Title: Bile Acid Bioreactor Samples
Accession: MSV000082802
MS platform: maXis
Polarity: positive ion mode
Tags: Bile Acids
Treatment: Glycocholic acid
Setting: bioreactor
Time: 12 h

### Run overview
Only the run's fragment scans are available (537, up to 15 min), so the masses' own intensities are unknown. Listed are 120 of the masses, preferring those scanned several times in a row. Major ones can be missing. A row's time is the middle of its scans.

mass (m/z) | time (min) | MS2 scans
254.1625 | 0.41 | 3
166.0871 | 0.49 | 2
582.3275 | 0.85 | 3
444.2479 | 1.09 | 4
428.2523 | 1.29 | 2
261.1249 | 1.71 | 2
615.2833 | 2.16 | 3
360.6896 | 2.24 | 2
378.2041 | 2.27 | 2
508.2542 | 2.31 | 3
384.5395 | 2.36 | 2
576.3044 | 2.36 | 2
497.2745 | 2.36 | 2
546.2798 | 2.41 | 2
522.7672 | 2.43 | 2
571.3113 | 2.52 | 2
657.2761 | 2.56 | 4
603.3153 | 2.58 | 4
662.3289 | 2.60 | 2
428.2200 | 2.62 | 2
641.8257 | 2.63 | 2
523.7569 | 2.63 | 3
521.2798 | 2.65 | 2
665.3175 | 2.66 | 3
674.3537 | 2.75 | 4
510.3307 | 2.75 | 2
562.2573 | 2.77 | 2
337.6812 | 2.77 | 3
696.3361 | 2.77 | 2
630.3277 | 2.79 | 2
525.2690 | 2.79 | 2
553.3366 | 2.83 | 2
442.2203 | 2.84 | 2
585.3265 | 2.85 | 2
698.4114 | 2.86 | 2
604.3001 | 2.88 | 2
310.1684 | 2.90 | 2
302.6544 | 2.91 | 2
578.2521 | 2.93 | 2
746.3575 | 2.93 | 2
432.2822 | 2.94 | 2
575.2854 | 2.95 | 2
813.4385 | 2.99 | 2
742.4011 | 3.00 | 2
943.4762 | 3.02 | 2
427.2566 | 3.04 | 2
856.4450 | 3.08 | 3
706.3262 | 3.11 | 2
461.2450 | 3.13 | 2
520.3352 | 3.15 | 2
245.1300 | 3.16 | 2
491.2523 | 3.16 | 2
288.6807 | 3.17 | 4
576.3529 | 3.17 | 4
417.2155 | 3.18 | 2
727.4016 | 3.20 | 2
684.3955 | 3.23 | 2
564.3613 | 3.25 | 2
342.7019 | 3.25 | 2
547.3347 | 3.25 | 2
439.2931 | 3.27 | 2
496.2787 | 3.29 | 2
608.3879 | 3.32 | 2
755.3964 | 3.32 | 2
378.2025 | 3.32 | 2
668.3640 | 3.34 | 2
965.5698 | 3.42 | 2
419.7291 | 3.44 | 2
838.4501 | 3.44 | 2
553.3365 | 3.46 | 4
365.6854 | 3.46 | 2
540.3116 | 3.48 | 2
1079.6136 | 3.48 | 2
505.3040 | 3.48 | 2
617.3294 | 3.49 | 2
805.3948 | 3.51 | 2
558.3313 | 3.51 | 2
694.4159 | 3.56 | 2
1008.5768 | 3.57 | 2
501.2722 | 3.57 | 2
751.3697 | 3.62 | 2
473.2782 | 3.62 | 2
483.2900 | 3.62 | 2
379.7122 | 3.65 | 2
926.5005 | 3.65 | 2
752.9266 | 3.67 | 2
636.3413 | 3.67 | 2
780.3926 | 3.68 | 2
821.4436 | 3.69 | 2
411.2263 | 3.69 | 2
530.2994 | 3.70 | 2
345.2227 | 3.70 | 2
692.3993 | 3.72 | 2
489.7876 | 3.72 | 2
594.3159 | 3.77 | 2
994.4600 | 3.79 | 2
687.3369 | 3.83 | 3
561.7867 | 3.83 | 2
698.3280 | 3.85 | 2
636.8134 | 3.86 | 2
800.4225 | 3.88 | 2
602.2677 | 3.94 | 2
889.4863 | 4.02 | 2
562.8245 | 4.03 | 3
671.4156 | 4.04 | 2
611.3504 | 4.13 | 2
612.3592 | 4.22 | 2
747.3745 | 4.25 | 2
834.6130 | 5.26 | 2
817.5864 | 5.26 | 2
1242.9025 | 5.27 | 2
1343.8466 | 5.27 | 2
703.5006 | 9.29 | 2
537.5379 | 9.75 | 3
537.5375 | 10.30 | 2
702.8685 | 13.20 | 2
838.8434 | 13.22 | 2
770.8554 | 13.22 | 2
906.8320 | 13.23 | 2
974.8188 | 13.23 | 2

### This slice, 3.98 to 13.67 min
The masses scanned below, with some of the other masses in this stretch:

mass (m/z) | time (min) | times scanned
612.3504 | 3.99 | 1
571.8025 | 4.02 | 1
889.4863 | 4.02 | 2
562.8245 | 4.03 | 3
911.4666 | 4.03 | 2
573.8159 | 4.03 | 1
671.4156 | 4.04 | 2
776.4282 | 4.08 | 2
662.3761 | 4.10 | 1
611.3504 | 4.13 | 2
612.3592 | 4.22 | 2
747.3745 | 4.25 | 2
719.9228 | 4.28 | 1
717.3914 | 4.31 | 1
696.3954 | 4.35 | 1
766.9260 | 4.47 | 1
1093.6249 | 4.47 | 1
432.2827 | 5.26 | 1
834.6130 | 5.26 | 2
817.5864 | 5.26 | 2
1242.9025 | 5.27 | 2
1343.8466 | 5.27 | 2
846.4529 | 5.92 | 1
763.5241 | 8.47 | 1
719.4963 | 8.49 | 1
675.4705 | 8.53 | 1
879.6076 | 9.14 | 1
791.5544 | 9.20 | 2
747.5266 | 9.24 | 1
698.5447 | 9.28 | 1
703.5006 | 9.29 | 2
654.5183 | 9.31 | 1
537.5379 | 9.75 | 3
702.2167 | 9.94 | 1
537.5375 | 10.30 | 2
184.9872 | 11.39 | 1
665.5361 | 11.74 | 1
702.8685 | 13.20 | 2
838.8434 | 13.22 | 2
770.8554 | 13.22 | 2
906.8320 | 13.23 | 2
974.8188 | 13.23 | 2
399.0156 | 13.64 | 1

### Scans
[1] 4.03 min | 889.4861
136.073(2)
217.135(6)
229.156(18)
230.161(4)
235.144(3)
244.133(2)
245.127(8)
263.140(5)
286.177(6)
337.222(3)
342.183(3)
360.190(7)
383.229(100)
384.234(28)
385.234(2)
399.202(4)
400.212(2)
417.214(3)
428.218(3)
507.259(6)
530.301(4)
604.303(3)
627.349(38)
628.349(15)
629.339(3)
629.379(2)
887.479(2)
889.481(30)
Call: [M+H]+ of C46H64N8O10; a weak lead is CCC(C)C(NC(=O)C1CCCN1C(=O)CNC(=O)C1CCCN1C(=O)C(Cc1ccccc1)NC(=O)C1CCCN1C(=O)C(Cc1ccc(O)cc1)NC(=O)C(N)C(C)C)C(=O)O or something close to it. Class: Carboxylic acids and derivatives.
Peak assignments: 217.135 = C13H17N2O+
Ranked candidates for C46H64N8O10 [M+H]+: 0.38 CCC(C)C(NC(=O)C1CCCN1C(=O)CNC(=O)C1CCCN1C(=O)C(Cc1ccccc1)NC(=O)C1CCCN1C(=O)C(Cc1ccc(O)cc1)NC(=O)C(N)C(C)C)C(=O)O | 0.62 none of these

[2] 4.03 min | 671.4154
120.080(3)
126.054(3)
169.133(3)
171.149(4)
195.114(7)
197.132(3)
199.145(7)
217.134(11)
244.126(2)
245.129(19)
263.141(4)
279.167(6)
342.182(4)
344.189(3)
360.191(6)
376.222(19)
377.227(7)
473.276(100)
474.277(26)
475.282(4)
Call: [M+H]+ of C35H54N6O7; a weak lead is CC(C)CC(NC(=O)C(Cc1ccccc1)NC(=O)C1CCCN1C(=O)C1CCCN1C(=O)C(NC(=O)C(N)C(C)C)C(C)C)C(=O)O or something close to it. Class: Polypeptides.
Peak assignments: 279.167 = C10H23N4O5+ | 245.129 = C14H17N2O2+ | 217.134 = C13H17N2O+ | 199.145 = C10H19N2O2+ | 195.114 = C10H15N2O2+ | 171.149 = C9H19N2O+

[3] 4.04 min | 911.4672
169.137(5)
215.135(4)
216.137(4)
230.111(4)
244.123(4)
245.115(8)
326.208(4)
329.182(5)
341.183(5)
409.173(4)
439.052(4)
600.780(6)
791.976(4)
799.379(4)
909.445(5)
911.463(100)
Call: Comes out with scan 1, and the two masses fit one molecule, C46H64N8O10, as [M+H]+ there and [M+Na]+ here. [M+Na]+ of C46H64N8O10; a weak lead is CCC(C)C(NC(=O)C1CCCN1C(=O)CNC(=O)C1CCCN1C(=O)C(Cc1ccccc1)NC(=O)C1CCCN1C(=O)C(Cc1ccc(O)cc1)NC(=O)C(N)C(C)C)C(=O)O or something close to it. Class: Carboxylic acids and derivatives. Another ion of the same compound would help confirm this.

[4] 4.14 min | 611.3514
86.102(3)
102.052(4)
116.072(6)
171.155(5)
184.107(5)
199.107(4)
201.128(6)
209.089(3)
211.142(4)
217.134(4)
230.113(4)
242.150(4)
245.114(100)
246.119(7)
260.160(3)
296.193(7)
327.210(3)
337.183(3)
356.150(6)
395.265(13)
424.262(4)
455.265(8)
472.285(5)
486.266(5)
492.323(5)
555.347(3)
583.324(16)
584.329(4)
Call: Mass differences fit C2H4 to 583.324. By mass alone: 116.072 C5H10NO2+.

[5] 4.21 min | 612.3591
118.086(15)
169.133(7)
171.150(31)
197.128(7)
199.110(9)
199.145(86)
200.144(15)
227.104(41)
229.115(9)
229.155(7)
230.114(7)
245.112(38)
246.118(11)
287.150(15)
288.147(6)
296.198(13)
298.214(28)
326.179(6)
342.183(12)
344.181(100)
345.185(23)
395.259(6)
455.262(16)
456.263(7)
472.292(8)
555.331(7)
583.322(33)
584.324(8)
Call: By mass alone: 118.086 C5H12NO2+.

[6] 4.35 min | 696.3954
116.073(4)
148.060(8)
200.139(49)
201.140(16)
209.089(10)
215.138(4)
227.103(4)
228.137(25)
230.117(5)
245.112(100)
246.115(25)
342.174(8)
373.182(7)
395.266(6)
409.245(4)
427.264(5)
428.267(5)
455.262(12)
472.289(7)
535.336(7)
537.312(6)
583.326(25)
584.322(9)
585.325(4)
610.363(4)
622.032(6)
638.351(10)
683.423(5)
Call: Unknown.

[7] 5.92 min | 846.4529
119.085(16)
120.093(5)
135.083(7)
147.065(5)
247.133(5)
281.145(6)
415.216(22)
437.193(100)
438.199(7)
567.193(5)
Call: Ion formula probably C48H64NO12+. Another ion of the same compound would help confirm this.
Peak assignments: 567.193 = C30H31O11+ | 247.133 = C15H19O3+ | 147.065 = C6H11O4+ | 119.085 = C9H11+

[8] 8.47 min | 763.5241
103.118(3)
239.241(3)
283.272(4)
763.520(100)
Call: Ion formula probably C38H76NaO13+. A better scan would help confirm this.

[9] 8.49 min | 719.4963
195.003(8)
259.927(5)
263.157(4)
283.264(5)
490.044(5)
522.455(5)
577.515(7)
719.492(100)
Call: Ion formula probably C36H72NaO12+. A better scan would help confirm this.

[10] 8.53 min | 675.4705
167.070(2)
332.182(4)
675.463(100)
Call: [M+Na]+ of C34H68O11; a weak lead is CCCCCCCCCCCCCCCC(=O)OCCOCCOCCOCCOCCOCCOCCOCCOCCO or something close to it. Another ion of the same compound would help confirm this.

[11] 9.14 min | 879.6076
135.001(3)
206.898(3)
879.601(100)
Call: Ion formula probably C44H88NaO15+. Another ion of the same compound would help confirm this.

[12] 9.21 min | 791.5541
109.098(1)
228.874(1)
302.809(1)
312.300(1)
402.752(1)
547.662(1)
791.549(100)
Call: Ion formula probably C40H80NaO13+. Another ion of the same compound would help confirm this.

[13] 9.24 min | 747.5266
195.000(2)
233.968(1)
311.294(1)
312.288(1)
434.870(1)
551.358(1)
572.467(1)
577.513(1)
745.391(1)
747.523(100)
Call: Ion formula probably C38H76NaO12+. A better scan would help confirm this.

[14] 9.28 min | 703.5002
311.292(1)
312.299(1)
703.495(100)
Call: [M+Na]+ of C36H72O11; a weak lead is CCCCCCCCCCCCCCCCCC(=O)OCCOCCOCCOCCOCCOCCOCCOCCOCCO or something close to it. Class: Fatty Acyls. Another ion of the same compound would help confirm this.
Peak assignments: 703.495 = C36H72NaO11+ (precursor) | 311.292 = C20H39O2+

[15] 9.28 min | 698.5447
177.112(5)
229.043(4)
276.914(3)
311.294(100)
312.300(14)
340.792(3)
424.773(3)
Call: Comes out with scan 14, and together they fit one molecule, C36H72O11, as [M+Na]+ there and [M+NH4]+ here. [M+NH4]+ of C36H72O11; a weak lead is CCCCCCCCCCCCCCCCCC(=O)OCCOCCOCCOCCOCCOCCOCCOCCOCCO or something close to it. Class: Fatty Acyls.
Peak assignments: 311.294 = C20H39O2+ | 177.112 = C8H17O4+

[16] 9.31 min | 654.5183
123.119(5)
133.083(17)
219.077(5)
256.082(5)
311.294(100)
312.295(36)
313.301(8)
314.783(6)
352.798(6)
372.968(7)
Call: [M+NH4]+ of C34H68O10; a weak lead is CCCCCCCCCCCCCCCCCC(=O)OCCOCCOCCOCCOCCOCCOCCOCCO or something close to it. A better scan would help confirm this.
Peak assignments: 311.294 = C20H39O2+ | 123.119 = C9H15+

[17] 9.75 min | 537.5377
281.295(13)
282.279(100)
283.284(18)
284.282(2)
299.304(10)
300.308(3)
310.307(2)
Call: [M+H]+ of C34H68N2O2; a weak lead is N-[2-(hexadecanoylamino)ethyl]hexadecanamide, CCCCCCCCCCCCCCCC(=O)NCCNC(=O)CCCCCCCCCCCCCCC or something close to it. Class: Fatty Acyls.
Peak assignments: 299.304 = C18H39N2O+ | 282.279 = C18H36NO+ | 281.295 = C18H37N2+

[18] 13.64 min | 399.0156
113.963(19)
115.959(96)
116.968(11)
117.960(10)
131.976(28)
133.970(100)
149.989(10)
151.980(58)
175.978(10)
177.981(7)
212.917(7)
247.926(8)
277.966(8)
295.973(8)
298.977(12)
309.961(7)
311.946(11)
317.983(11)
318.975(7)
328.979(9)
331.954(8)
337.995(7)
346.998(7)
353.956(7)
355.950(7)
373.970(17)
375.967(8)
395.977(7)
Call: Likely inorganic or metal-containing ion.

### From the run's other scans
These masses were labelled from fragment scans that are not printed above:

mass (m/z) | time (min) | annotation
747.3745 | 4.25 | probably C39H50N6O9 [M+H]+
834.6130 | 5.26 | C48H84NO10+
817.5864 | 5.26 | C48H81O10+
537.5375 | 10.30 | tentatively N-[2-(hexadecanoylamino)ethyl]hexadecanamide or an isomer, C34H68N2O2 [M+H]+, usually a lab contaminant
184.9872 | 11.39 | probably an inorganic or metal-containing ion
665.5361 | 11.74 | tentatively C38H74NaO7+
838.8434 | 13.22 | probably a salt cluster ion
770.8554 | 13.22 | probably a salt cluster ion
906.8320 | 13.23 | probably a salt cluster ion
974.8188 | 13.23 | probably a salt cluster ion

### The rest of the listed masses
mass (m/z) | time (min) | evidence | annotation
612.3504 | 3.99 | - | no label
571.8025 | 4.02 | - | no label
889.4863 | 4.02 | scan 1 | tentatively CCC(C)C(NC(=O)C1CCCN1C(=O)CNC(=O)C1CCCN1C(=O)C(Cc1ccccc1)NC(=O)C1CCCN1C(=O)C(Cc1ccc(O)cc1)NC(=O)C(N)C(C)C)C(=O)O or an isomer, C46H64N8O10 [M+H]+
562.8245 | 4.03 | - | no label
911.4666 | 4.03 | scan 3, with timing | probably [M+Na]+ of the molecule that gives 889.4863 (C46H64N8O10)
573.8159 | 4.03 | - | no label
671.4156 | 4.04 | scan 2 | tentatively CC(C)CC(NC(=O)C(Cc1ccccc1)NC(=O)C1CCCN1C(=O)C1CCCN1C(=O)C(NC(=O)C(N)C(C)C)C(C)C)C(=O)O or an isomer, C35H54N6O7 [M+H]+
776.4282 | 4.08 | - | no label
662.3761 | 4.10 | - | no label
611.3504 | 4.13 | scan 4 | no label
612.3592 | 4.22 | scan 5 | no label
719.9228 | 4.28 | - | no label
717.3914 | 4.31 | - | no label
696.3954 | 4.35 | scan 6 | no label
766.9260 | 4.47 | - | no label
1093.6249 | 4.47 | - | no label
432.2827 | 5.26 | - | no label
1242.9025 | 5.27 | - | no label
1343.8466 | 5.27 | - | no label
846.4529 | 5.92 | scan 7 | tentatively C48H64NO12+
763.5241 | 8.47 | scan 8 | tentatively C38H76NaO13+
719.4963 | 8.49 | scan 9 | tentatively C36H72NaO12+
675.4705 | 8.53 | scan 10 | tentatively CCCCCCCCCCCCCCCC(=O)OCCOCCOCCOCCOCCOCCOCCOCCOCCO or an isomer, C34H68O11 [M+Na]+, usually a lab contaminant
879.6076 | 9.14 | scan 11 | tentatively C44H88NaO15+
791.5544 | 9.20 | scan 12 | tentatively C40H80NaO13+
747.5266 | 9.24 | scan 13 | tentatively C38H76NaO12+
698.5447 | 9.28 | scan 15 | tentatively CCCCCCCCCCCCCCCCCC(=O)OCCOCCOCCOCCOCCOCCOCCOCCOCCO or an isomer, C36H72O11 [M+NH4]+, usually a lab contaminant
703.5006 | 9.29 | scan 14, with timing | probably [M+Na]+ of the molecule that gives 698.5447 (C36H72O11), usually a lab contaminant
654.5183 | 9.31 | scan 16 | tentatively CCCCCCCCCCCCCCCCCC(=O)OCCOCCOCCOCCOCCOCCOCCOCCO or an isomer, C34H68O10 [M+NH4]+, usually a lab contaminant
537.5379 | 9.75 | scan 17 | tentatively N-[2-(hexadecanoylamino)ethyl]hexadecanamide or an isomer, C34H68N2O2 [M+H]+, usually a lab contaminant
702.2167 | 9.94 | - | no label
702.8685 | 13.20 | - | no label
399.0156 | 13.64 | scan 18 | probably an inorganic or metal-containing ion

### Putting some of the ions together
- At 4.02 min, 2 masses probably come from one molecule, tentatively CCC(C)C(NC(=O)C1CCCN1C(=O)CNC(=O)C1CCCN1C(=O)C(Cc1ccccc1)NC(=O)C1CCCN1C(=O)C(Cc1ccc(O)cc1)NC(=O)C(N)C(C)C)C(=O)O or an isomer (C46H64N8O10): 889.4863 [M+H]+ and 911.4666 [M+Na]+.
- At 9.28 min, 2 masses probably come from one molecule, tentatively CCCCCCCCCCCCCCCCCC(=O)OCCOCCOCCOCCOCCOCCOCCOCCOCCO or an isomer (C36H72O11), usually a lab contaminant: 698.5447 [M+NH4]+ and 703.5006 [M+Na]+.